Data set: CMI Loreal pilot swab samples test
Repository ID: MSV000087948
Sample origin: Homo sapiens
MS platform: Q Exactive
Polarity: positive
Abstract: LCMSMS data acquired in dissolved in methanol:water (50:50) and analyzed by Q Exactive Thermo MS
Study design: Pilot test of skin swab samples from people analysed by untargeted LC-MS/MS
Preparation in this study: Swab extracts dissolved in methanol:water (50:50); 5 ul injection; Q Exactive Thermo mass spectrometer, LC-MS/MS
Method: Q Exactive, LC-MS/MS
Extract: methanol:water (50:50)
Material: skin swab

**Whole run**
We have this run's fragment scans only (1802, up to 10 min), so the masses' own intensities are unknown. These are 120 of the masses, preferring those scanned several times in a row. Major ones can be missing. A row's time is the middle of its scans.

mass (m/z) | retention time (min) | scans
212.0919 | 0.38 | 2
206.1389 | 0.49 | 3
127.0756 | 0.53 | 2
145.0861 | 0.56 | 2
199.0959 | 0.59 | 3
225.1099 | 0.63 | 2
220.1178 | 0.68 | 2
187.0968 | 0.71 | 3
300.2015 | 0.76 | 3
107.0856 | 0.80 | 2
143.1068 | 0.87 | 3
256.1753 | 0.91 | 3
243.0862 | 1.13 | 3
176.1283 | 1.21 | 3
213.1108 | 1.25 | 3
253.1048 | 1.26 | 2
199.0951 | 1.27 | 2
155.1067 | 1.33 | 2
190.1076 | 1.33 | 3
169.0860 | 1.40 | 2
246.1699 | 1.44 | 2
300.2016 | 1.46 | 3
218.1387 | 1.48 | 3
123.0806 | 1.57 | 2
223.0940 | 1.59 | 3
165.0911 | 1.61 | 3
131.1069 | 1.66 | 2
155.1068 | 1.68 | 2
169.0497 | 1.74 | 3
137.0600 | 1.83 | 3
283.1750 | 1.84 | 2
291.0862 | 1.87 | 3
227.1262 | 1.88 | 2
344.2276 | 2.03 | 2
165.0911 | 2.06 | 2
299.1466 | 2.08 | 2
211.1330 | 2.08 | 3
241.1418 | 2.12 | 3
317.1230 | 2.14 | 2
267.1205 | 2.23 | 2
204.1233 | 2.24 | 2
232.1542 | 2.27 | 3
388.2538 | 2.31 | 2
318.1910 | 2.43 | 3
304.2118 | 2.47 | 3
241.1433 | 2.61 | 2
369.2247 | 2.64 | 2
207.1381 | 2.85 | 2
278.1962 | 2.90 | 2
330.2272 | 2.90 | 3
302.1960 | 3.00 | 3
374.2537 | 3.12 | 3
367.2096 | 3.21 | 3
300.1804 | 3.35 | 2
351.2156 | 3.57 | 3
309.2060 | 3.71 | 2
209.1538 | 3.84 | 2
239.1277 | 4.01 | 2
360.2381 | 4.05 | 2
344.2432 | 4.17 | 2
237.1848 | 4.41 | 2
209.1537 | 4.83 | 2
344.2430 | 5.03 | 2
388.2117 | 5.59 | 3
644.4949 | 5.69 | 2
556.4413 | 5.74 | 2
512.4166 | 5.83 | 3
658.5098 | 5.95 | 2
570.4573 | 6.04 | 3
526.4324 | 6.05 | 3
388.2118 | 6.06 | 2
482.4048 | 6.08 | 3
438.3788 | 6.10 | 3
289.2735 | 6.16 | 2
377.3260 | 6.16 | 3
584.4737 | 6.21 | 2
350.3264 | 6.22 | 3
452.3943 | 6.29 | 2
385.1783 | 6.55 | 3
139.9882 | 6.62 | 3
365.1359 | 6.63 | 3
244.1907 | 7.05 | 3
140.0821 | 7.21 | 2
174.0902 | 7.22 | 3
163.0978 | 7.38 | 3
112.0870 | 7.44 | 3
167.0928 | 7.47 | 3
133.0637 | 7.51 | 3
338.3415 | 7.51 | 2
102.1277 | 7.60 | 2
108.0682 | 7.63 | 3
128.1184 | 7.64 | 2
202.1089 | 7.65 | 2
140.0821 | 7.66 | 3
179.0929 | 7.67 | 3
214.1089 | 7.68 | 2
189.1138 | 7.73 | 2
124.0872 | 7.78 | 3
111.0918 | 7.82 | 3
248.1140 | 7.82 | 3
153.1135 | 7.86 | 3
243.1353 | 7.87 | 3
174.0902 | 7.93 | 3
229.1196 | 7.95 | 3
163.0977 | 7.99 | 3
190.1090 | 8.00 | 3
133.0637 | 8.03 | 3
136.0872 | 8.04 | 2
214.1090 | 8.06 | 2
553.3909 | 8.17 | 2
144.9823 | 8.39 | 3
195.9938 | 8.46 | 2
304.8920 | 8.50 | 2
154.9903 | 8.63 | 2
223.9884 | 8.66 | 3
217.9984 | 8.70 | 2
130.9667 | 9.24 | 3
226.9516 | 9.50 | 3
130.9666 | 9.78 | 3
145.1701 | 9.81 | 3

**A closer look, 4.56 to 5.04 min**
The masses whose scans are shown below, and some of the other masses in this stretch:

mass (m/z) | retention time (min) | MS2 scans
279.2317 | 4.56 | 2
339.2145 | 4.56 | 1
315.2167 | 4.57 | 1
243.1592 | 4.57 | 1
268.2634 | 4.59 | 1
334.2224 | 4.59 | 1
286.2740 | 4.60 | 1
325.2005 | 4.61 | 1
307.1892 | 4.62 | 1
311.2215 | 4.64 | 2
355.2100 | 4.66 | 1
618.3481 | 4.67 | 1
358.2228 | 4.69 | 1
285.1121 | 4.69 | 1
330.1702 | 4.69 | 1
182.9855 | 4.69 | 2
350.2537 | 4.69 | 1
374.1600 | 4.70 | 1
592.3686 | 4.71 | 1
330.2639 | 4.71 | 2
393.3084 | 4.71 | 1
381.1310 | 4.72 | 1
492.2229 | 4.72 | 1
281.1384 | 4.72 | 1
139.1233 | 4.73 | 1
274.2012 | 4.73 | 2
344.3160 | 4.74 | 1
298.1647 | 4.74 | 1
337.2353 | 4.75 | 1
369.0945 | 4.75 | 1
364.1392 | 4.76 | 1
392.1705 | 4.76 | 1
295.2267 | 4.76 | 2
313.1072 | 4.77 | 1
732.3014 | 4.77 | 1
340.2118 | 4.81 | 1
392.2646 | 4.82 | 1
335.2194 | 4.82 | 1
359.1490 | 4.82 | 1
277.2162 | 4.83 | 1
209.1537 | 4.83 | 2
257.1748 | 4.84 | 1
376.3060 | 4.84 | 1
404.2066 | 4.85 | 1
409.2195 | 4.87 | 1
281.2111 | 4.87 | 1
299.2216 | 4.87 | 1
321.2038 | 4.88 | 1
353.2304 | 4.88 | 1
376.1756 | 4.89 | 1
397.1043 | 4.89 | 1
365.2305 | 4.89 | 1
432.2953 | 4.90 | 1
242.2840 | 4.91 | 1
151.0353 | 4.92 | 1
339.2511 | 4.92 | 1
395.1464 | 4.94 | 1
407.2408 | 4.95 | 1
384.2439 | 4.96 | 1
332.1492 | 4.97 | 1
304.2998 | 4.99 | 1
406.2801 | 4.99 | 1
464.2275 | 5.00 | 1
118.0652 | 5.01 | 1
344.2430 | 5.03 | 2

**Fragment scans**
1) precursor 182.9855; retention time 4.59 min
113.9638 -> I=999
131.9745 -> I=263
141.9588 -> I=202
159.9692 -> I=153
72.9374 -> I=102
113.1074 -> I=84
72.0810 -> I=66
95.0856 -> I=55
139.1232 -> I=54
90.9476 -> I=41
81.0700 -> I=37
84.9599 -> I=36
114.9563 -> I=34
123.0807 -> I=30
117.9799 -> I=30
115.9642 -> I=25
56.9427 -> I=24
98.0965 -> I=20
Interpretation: Reads as inorganic or metal-containing ion.

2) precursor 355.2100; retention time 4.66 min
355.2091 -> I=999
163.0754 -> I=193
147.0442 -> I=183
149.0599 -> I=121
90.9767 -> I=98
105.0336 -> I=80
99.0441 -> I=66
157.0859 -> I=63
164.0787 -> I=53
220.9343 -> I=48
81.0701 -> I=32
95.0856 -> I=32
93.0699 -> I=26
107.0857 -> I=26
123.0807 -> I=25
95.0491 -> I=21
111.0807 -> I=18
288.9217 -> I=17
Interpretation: Tentative composition C17H32NaO6+. This ion alone may not settle the call.
Peaks:
81.0701 C6H9+
93.0699 C7H9+
95.0491 C6H7O+
95.0856 C7H11+
99.0441 C5H7O2+
105.0336 C7H5O+
107.0857 C8H11+
111.0807 C7H11O+
123.0807 C8H11O+
147.0442 C9H7O2+
149.0599 C9H9O2+
157.0859 C8H13O3+
163.0754 C10H11O2+
355.2091 C17H32NaO6+ precursor

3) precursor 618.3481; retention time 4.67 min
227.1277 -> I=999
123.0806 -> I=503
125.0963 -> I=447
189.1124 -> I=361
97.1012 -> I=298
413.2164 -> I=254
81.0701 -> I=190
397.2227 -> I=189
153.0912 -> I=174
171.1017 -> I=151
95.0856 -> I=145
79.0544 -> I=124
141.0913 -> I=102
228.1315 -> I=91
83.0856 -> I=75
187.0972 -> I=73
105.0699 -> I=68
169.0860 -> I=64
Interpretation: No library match. Formula candidates: C30H52NO12+ 0.82. If C30H52NO12+: peaks explained: 413.2164 C21H33O8+, 397.2227 C21H33O7+, 227.1277 C12H19O4+, 189.1124 C9H17O4+, 187.0972 C9H15O4+, 171.1017 C9H15O3+, 169.0860 C9H13O3+, 153.0912 C9H13O2+, 141.0913 C8H13O2+, 125.0963 C8H13O+, 123.0806 C8H11O+, 105.0699 C8H9+, 97.1012 C7H13+, 95.0856 C7H11+, 83.0856 C6H11+, 81.0701 C6H9+, 79.0544 C6H7+.

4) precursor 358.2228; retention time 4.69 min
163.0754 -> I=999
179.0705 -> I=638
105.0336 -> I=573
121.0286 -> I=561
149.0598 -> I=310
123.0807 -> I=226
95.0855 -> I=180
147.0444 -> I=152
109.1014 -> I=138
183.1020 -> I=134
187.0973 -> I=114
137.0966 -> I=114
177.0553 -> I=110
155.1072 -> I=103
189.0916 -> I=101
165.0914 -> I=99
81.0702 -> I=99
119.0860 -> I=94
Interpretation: Tentative composition C18H32NO6+. This ion alone may not settle the call.
Peaks:
81.0702 C6H9+
95.0855 C7H11+
105.0336 C7H5O+
109.1014 C8H13+
119.0860 C9H11+
121.0286 C7H5O2+
123.0807 C8H11O+
137.0966 C9H13O+
147.0444 C9H7O2+
149.0598 C9H9O2+
155.1072 C9H15O2+
163.0754 C10H11O2+
165.0914 C10H13O2+
177.0553 C10H9O3+
179.0705 C10H11O3+
183.1020 C10H15O3+
187.0973 C9H15O4+
189.0916 C12H13O2+

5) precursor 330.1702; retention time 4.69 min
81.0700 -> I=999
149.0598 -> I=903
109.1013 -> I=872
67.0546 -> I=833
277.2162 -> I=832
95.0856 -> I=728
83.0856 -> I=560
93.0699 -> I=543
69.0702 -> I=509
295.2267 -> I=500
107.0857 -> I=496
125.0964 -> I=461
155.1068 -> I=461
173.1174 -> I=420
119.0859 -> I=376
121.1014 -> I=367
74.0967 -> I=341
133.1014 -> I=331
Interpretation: The ion is C19H24NO4+. A better scan would help confirm this.
Peaks:
67.0546 C5H7+
69.0702 C5H9+
81.0700 C6H9+
83.0856 C6H11+
93.0699 C7H9+
95.0856 C7H11+
107.0857 C8H11+
109.1013 C8H13+
119.0859 C9H11+
121.1014 C9H13+
125.0964 C8H13O+
133.1014 C10H13+
149.0598 C9H9O2+
155.1068 C9H15O2+
173.1174 C9H17O3+

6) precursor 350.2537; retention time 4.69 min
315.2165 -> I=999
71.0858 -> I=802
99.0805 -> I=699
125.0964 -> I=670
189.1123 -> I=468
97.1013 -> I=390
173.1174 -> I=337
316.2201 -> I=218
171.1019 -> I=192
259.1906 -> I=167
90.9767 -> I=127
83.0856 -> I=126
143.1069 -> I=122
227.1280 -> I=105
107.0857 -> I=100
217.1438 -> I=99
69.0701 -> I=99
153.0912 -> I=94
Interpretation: Tentative composition C17H36NO6+.
Peaks:
69.0701 C5H9+
71.0858 C5H11+
83.0856 C6H11+
97.1013 C7H13+
99.0805 C6H11O+
107.0857 C8H11+
125.0964 C8H13O+
143.1069 C8H15O2+
153.0912 C9H13O2+
171.1019 C9H15O3+
173.1174 C9H17O3+
189.1123 C9H17O4+
217.1438 C11H21O4+
259.1906 C14H27O4+ loss of C3H9NO2
315.2165 C17H31O5+ loss of H2O + NH3

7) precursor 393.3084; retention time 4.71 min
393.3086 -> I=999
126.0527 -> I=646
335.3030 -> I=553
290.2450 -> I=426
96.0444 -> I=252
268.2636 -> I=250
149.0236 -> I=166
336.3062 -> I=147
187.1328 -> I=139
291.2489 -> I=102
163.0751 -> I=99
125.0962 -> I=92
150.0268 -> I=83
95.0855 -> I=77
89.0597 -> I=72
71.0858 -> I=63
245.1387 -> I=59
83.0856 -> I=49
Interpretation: [M+Na]+ of C21H42N2O3; a weak lead is Myristamidopropyl betaine, CCCCCCCCCCCCCC(=O)NCCC[N+](C)(C)CC(=O)[O-] or something close to it. Likely class: Carboxylic acids and derivatives. A better scan would help confirm this.
Peaks:
71.0858 C5H11+
83.0856 C6H11+
95.0855 C7H11+
96.0444 C5H6NO+
125.0962 C8H13O+
126.0527 C4H9NNaO2+
163.0751 C10H11O2+
187.1328 C10H19O3+
268.2636 C17H34NO+
290.2450 C17H33NNaO+
335.3030 C19H40N2NaO+ loss of C2H2O2
393.3086 C21H42N2NaO3+ precursor

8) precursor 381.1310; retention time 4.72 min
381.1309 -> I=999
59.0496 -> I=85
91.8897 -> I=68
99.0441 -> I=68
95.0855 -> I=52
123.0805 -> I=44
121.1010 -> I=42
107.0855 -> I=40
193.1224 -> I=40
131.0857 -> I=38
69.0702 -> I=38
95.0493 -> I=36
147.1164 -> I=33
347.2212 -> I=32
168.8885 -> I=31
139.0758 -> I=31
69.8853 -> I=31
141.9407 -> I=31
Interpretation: Tentative composition C20H22NaO6+. A better scan would help confirm this.
Peaks:
59.0496 C3H7O+
69.0702 C5H9+
95.0493 C6H7O+
95.0855 C7H11+
99.0441 C5H7O2+
107.0855 C8H11+
121.1010 C9H13+
123.0805 C8H11O+
131.0857 C10H11+
139.0758 C8H11O2+
147.1164 C11H15+
193.1224 C12H17O2+
381.1309 C20H22NaO6+ precursor
Ranked candidates for C20H22O6 [M+Na]+:
Columbin, CC12CC(c3ccoc3)OC(=O)C1CCC1(C)C2C2C=CC1(O)C(=O)O2 (0.13)
none of these (0.87)

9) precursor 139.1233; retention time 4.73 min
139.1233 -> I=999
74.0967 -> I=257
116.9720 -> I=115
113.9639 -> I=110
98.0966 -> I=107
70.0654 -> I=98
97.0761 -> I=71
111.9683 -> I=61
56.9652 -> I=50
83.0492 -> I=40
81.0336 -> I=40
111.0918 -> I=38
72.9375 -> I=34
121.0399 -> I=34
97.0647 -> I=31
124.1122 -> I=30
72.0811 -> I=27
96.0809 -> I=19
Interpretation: Tentative composition C8H15N2+. This spectrum alone may not be enough to confirm it.
Peaks:
70.0654 C4H8N+ loss of C4H7N
72.0811 C4H10N+ loss of C4H5N
74.0967 C4H12N+ loss of C4H3N
96.0809 C6H10N+ loss of C2H5N
97.0761 C5H9N2+ loss of C3H6
98.0966 C6H12N+ loss of C2H3N
111.0918 C6H11N2+ loss of C2H4
139.1233 C8H15N2+ precursor

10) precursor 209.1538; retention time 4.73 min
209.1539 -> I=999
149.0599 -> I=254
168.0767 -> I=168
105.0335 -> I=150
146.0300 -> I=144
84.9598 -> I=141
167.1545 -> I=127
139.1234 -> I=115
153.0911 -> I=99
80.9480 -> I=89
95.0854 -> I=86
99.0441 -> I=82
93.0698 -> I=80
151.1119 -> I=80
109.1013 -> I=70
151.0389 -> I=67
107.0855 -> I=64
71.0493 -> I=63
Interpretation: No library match. No confident formula. Neutral losses: C4H8 to 153.0911. By mass alone: 167.1545 C10H19N2+, 153.0911 C9H13O2+, 151.1119 C10H15O+, 139.1234 C8H15N2+, 109.1013 C8H13+, 107.0855 C8H11+, 99.0441 C5H7O2+, 95.0854 C7H11+, 93.0698 C7H9+, 71.0493 C4H7O+.

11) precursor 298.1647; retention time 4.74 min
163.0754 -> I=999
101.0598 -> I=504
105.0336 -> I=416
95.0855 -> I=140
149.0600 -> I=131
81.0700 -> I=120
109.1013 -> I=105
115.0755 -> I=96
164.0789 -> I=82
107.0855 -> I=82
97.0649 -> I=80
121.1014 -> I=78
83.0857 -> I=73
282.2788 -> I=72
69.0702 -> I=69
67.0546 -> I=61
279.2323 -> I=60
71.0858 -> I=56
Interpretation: Tentative composition C15H24NO5+. This ion alone may not settle the call.
Peaks:
67.0546 C5H7+
69.0702 C5H9+
71.0858 C5H11+
81.0700 C6H9+
83.0857 C6H11+
95.0855 C7H11+
97.0649 C6H9O+
101.0598 C5H9O2+
105.0336 C7H5O+
107.0855 C8H11+
109.1013 C8H13+
115.0755 C6H11O2+
121.1014 C9H13+
149.0600 C9H9O2+
163.0754 C10H11O2+

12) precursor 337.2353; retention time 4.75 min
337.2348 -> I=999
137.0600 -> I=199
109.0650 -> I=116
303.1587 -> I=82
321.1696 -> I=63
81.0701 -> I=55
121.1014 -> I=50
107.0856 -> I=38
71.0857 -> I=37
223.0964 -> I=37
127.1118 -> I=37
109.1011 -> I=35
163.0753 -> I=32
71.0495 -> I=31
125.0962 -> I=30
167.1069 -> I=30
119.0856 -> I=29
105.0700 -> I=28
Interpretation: Ion C18H34NaO4+, likely [M+Na]+ of C18H34O4; structure open. This ion alone may not settle the call.
Peaks:
71.0495 C4H7O+
71.0857 C5H11+
81.0701 C6H9+
105.0700 C8H9+
107.0856 C8H11+
109.0650 C7H9O+
109.1011 C8H13+
119.0856 C9H11+
121.1014 C9H13+
125.0962 C8H13O+
127.1118 C8H15O+
137.0600 C8H9O2+
167.1069 C10H15O2+
337.2348 C18H34NaO4+ precursor

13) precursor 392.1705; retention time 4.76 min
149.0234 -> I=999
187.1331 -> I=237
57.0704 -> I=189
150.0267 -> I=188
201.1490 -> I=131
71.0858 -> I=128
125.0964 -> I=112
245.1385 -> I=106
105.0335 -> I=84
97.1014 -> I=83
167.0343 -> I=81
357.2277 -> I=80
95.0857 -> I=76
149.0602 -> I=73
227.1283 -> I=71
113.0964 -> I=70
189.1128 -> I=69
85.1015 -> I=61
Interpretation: Ion C20H26NO7+, likely [M+NH4]+ of C20H22O7; structure open.
Peaks:
57.0704 C4H9+
71.0858 C5H11+
85.1015 C6H13+
95.0857 C7H11+
97.1014 C7H13+
105.0335 C7H5O+
113.0964 C7H13O+
125.0964 C8H13O+
149.0234 C8H5O3+
149.0602 C9H9O2+
167.0343 C8H7O4+
187.1331 C10H19O3+
189.1128 C9H17O4+
201.1490 C11H21O3+
227.1283 C12H19O4+
245.1385 C12H21O5+

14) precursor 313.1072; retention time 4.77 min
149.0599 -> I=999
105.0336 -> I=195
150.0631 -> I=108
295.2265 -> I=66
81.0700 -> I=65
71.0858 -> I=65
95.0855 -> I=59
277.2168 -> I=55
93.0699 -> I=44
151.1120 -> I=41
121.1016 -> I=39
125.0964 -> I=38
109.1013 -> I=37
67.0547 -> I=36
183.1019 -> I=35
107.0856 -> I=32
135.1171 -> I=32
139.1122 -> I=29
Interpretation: Ion C18H17O5+, likely [M+H]+ of C18H16O5; structure open.
Peaks:
81.0700 C6H9+
93.0699 C7H9+
95.0855 C7H11+
105.0336 C7H5O+
149.0599 C9H9O2+

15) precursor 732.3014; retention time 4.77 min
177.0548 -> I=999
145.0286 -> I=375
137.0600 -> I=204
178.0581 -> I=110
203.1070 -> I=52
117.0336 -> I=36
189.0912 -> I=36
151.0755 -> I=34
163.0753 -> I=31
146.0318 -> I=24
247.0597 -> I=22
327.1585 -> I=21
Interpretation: [M+NH4]+ of C40H42O12; best candidate, uncertain: COc1cc(C=CC(=O)OCC(Cc2ccc(O)c(OC)c2)C(COC(=O)C=Cc2ccc(O)c(OC)c2)Cc2ccc(O)c(OC)c2)ccc1O. Likely class: Dibenzylbutane lignans.
Peaks:
137.0600 C8H9O2+
145.0286 C9H5O2+
177.0548 C10H9O3+
203.1070 C13H15O2+
Ranked candidates for C40H42O12 [M+NH4]+:
COc1cc(C=CC(=O)OCC(Cc2ccc(O)c(OC)c2)C(COC(=O)C=Cc2ccc(O)c(OC)c2)Cc2ccc(O)c(OC)c2)ccc1O (0.65)
COc1ccc(C=CC(=O)OCC(Cc2ccc(O)c(OC)c2)C(COC(=O)C=Cc2ccc(O)c(OC)c2)Cc2ccc(O)c(OC)c2)cc1O (0.07)
none of these (0.28)

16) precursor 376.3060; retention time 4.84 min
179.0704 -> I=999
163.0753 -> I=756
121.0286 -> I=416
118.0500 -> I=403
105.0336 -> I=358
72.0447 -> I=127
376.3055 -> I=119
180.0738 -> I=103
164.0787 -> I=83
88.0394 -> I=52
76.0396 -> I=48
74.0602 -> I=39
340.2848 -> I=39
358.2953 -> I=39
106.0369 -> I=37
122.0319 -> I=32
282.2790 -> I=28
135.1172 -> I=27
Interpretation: Ion C20H42NO5+, likely [M+H]+ of C20H41NO5; structure open.
Peaks:
72.0447 C3H6NO+
76.0396 C2H6NO2+
88.0394 C3H6NO2+
105.0336 C7H5O+
118.0500 C4H8NO3+
121.0286 C7H5O2+
163.0753 C10H11O2+
376.3055 C20H42NO5+ precursor

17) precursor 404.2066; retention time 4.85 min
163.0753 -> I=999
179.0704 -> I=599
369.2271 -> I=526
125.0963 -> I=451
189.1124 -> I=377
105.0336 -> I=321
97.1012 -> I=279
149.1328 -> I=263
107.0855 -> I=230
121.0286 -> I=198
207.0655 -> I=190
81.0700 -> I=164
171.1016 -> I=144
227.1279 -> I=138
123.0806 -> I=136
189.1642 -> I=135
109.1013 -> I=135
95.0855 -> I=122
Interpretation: The ion is C22H30NO6+. A better scan would help confirm this.
Peaks:
81.0700 C6H9+
95.0855 C7H11+
97.1012 C7H13+
105.0336 C7H5O+
107.0855 C8H11+
109.1013 C8H13+
121.0286 C7H5O2+
123.0806 C8H11O+
125.0963 C8H13O+
149.1328 C11H17+
163.0753 C10H11O2+
171.1016 C9H15O3+
179.0704 C10H11O3+
189.1124 C9H17O4+
189.1642 C14H21+
207.0655 C11H11O4+
227.1279 C12H19O4+

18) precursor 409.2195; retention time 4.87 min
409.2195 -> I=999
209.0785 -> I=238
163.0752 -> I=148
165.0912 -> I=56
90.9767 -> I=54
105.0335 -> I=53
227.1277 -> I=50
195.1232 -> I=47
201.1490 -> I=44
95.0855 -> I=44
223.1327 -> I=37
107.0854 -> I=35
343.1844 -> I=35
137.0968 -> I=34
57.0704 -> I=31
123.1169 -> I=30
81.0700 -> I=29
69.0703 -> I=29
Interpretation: Tentative composition C20H34NaO7+.
Peaks:
57.0704 C4H9+
69.0703 C5H9+
81.0700 C6H9+
95.0855 C7H11+
105.0335 C7H5O+
107.0854 C8H11+
123.1169 C9H15+
137.0968 C9H13O+
163.0752 C10H11O2+
165.0912 C10H13O2+
195.1232 C8H19O5+
201.1490 C11H21O3+
209.0785 C9H14NaO4+
223.1327 C13H19O3+
227.1277 C12H19O4+
409.2195 C20H34NaO7+ precursor

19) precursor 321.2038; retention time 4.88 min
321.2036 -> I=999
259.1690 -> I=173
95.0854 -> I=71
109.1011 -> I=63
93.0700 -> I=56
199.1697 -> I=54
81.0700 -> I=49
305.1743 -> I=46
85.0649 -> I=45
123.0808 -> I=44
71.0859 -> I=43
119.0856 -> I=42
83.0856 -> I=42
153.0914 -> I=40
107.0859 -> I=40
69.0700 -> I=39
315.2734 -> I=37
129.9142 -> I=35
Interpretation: Ion C17H30NaO4+, likely [M+Na]+ of C17H30O4; structure open. This ion alone may not settle the call.
Peaks:
69.0700 C5H9+
71.0859 C5H11+
81.0700 C6H9+
83.0856 C6H11+
85.0649 C5H9O+
93.0700 C7H9+
95.0854 C7H11+
107.0859 C8H11+
109.1011 C8H13+
119.0856 C9H11+
123.0808 C8H11O+
153.0914 C9H13O2+
199.1697 C12H23O2+
321.2036 C17H30NaO4+ precursor

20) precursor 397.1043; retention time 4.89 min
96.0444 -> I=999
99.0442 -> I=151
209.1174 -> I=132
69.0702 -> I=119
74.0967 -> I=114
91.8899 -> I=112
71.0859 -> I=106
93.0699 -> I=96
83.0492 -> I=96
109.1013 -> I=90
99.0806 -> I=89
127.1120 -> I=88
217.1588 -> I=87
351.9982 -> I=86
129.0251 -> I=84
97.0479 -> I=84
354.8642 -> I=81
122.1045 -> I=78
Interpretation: The ion is C20H22KO6+. This ion alone may not settle the call.

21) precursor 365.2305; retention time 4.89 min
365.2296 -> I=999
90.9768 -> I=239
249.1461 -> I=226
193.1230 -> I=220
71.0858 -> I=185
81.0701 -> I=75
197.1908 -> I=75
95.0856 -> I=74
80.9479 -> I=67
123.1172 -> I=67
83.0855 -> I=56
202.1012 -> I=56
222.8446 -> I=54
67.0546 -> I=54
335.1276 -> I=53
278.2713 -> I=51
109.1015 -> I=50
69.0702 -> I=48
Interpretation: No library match. No confident formula. By mass alone: 123.1172 C9H15+, 109.1015 C8H13+, 95.0856 C7H11+, 83.0855 C6H11+, 81.0701 C6H9+, 71.0858 C5H11+, 69.0702 C5H9+, 67.0546 C5H7+.

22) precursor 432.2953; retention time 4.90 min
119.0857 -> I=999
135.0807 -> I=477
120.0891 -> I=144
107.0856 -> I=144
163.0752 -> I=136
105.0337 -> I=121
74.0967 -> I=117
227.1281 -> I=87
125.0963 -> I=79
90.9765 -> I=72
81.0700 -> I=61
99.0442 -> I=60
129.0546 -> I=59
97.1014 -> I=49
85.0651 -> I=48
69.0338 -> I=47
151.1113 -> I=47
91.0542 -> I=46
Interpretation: Tentative composition C22H42NO7+.
Peaks:
69.0338 C4H5O+
81.0700 C6H9+
85.0651 C5H9O+
91.0542 C7H7+
97.1014 C7H13+
99.0442 C5H7O2+
105.0337 C7H5O+
107.0856 C8H11+
119.0857 C9H11+
125.0963 C8H13O+
129.0546 C6H9O3+
135.0807 C9H11O+
151.1113 C10H15O+
163.0752 C10H11O2+
227.1281 C12H19O4+

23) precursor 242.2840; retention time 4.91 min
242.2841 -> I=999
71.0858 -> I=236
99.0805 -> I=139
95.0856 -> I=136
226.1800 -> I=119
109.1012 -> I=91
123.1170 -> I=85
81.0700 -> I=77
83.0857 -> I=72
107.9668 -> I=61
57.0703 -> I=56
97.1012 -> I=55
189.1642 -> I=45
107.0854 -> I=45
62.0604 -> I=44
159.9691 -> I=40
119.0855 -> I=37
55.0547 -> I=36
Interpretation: The ion is C16H36N+.

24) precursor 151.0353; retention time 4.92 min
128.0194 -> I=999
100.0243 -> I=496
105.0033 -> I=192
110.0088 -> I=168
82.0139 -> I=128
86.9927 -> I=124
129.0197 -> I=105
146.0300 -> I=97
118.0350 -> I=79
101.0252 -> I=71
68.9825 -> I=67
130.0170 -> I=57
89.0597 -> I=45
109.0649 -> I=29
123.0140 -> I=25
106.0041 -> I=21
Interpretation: Reads as magnesium adduct ion (MgC5H7N2O2+).

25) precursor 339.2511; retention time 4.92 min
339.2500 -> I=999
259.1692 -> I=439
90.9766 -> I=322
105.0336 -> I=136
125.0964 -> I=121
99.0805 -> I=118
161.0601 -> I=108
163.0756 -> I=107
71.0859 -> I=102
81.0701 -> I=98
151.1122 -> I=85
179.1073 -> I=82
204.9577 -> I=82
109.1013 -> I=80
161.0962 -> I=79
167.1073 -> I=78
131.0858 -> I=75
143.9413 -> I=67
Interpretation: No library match. No confident formula. By mass alone: 131.0858 C10H11+, 125.0964 C8H13O+, 109.1013 C8H13+, 99.0805 C6H11O+, 81.0701 C6H9+, 71.0859 C5H11+.

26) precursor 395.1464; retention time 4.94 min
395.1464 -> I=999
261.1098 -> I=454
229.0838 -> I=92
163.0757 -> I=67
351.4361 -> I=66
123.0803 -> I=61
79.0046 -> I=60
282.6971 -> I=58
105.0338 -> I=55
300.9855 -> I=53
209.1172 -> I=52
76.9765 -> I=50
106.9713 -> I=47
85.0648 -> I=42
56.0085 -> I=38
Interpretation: Tentative composition C21H24NaO6+.
Peaks:
85.0648 C5H9O+
105.0338 C7H5O+
123.0803 C8H11O+
163.0757 C10H11O2+
209.1172 C12H17O3+
229.0838 C12H14NaO3+
261.1098 C13H18NaO4+
395.1464 C21H24NaO6+ precursor

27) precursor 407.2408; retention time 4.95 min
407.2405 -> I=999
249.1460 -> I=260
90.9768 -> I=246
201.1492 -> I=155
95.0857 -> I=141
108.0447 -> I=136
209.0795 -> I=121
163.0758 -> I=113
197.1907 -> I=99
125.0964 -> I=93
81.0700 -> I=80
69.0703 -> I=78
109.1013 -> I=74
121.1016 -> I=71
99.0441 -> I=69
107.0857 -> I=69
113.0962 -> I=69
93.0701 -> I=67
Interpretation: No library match. No confident formula. By mass alone: 125.0964 C8H13O+, 121.1016 C9H13+, 113.0962 C7H13O+, 109.1013 C8H13+, 108.0447 C6H6NO+, 107.0857 C8H11+, 99.0441 C5H7O2+, 95.0857 C7H11+, 93.0701 C7H9+, 81.0700 C6H9+, 69.0703 C5H9+.

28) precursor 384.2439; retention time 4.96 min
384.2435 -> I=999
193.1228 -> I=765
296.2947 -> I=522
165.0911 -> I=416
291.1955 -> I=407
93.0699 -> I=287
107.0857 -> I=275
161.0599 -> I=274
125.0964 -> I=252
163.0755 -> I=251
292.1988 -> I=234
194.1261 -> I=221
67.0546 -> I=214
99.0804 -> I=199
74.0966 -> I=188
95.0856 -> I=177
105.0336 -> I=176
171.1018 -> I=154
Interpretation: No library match. No confident formula. By mass alone: 171.1018 C9H15O3+, 165.0911 C10H13O2+, 125.0964 C8H13O+, 107.0857 C8H11+, 99.0804 C6H11O+, 95.0856 C7H11+, 93.0699 C7H9+, 74.0966 C4H12N+, 67.0546 C5H7+.

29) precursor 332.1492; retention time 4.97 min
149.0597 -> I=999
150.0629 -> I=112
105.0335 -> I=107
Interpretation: Likely Diethylene glycol dibenzoate, O=C(OCCOCCOC(=O)c1ccccc1)c1ccccc1 or a close isomer (C18H18O5, [M+NH4]+). Likely class: Benzene and substituted derivatives.
Peaks:
105.0335 C7H5O+
149.0597 C9H9O2+
Ranked candidates for C18H18O5 [M+NH4]+:
Diethylene glycol dibenzoate, O=C(OCCOCCOC(=O)c1ccccc1)c1ccccc1 (0.49)
none of these (0.51)

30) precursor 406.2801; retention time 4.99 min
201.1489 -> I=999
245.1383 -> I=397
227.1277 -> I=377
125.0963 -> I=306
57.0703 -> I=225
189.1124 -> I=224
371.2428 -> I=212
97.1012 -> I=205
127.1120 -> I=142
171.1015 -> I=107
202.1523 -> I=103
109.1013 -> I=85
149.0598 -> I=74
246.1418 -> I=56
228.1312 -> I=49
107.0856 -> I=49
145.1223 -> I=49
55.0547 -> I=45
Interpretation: Tentative composition C20H40NO7+.
Peaks:
55.0547 C4H7+
57.0703 C4H9+
97.1012 C7H13+
107.0856 C8H11+
109.1013 C8H13+
125.0963 C8H13O+
127.1120 C8H15O+
145.1223 C8H17O2+
149.0598 C9H9O2+
171.1015 C9H15O3+
189.1124 C9H17O4+
201.1489 C11H21O3+
245.1383 C12H21O5+
371.2428 C20H35O6+ loss of H2O + NH3

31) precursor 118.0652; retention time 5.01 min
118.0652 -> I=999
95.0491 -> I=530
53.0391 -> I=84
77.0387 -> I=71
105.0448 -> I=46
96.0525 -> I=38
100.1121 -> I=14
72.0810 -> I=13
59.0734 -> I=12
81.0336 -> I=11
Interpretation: Tentative composition C8H8N+.

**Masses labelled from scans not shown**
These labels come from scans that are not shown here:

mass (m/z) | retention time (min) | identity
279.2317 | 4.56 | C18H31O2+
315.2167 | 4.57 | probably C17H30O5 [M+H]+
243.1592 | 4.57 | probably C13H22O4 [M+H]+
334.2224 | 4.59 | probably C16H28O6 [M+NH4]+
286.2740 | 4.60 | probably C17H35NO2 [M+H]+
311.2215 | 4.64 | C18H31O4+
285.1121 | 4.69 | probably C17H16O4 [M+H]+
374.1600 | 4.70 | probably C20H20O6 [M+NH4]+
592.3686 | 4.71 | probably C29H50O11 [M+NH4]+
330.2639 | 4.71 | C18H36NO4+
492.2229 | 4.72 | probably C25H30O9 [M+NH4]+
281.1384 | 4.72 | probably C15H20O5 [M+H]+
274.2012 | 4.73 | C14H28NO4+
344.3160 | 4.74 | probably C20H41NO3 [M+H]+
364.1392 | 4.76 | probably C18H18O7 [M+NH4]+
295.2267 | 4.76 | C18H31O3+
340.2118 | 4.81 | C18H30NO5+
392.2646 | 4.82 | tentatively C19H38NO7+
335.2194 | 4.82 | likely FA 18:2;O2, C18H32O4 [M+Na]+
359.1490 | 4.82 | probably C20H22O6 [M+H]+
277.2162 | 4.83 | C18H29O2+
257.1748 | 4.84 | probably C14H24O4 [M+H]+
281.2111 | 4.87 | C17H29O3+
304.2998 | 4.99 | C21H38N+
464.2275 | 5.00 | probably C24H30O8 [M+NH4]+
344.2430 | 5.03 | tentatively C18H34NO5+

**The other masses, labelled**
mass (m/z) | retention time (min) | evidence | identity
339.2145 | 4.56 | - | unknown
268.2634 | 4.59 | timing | probably [M+H-H2O]+ of the molecule that gives 286.2740 (C17H35NO2)
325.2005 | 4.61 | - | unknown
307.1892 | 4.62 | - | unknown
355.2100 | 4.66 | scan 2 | tentatively C17H32NaO6+
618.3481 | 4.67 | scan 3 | unknown
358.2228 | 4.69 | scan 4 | tentatively C18H32NO6+
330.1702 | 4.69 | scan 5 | probably C19H24NO4+
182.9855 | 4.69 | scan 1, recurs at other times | probably an inorganic or metal-containing ion (perhaps background, or a peak's tail)
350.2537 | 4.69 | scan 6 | tentatively C17H36NO6+
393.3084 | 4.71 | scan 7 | tentatively Myristamidopropyl betaine or an isomer, C21H42N2O3 [M+Na]+, usually a lab contaminant
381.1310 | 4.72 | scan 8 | tentatively C20H22NaO6+
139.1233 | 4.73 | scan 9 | tentatively C8H15N2+
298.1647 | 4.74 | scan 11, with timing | probably [M+NH4]+ of the molecule that gives 281.1384 (C15H20O5)
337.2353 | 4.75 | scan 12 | probably C18H34O4 [M+Na]+
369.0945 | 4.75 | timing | probably [M+Na]+ of the molecule that gives 364.1392 (C18H18O7)
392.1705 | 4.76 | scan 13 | probably C20H22O7 [M+NH4]+
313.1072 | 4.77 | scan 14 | probably C18H16O5 [M+H]+
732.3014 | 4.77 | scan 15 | tentatively COc1cc(C=CC(=O)OCC(Cc2ccc(O)c(OC)c2)C(COC(=O)C=Cc2ccc(O)c(OC)c2)Cc2ccc(O)c(OC)c2)ccc1O, C40H42O12 [M+NH4]+
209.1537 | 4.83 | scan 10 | unknown
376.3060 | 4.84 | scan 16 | probably C20H41NO5 [M+H]+
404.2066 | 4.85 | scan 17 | probably C22H30NO6+
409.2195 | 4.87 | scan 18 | tentatively C20H34NaO7+
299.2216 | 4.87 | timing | probably [M+H]+ of the molecule that gives 321.2038 (C17H30O4)
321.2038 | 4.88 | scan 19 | probably C17H30O4 [M+Na]+
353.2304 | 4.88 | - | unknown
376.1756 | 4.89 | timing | probably [M+NH4]+ of the molecule that gives 359.1490 (C20H22O6)
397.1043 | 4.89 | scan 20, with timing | probably [M+K]+ of the molecule that gives 359.1490 (C20H22O6)
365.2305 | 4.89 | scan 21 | unknown
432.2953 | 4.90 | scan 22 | tentatively C22H42NO7+
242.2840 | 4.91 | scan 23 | probably C16H36N+
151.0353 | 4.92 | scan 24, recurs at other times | probably a magnesium adduct ion (perhaps background, or a peak's tail)
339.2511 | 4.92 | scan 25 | unknown
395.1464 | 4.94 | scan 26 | tentatively C21H24NaO6+
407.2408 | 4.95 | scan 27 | unknown
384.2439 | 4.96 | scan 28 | unknown
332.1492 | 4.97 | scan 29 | likely Diethylene glycol dibenzoate or an isomer, C18H18O5 [M+NH4]+, usually a lab contaminant
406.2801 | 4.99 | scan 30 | tentatively C20H40NO7+
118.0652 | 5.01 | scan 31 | tentatively C8H8N+

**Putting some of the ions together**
- At 4.60 min, 2 masses probably come from one molecule, C17H35NO2: 286.2740 [M+H]+ and 268.2634 [M+H-H2O]+.
- At 4.72 min, 2 masses probably come from one molecule, C15H20O5: 281.1384 [M+H]+ and 298.1647 [M+NH4]+.
- At 4.76 min, 2 masses probably come from one molecule, C18H18O7: 364.1392 [M+NH4]+ and 369.0945 [M+Na]+.
- At 4.82 min, 3 masses probably come from one molecule, C20H22O6: 359.1490 [M+H]+, 376.1756 [M+NH4]+ and 397.1043 [M+K]+.
- At 4.88 min, 2 masses probably come from one molecule, C17H30O4: 321.2038 [M+Na]+ and 299.2216 [M+H]+.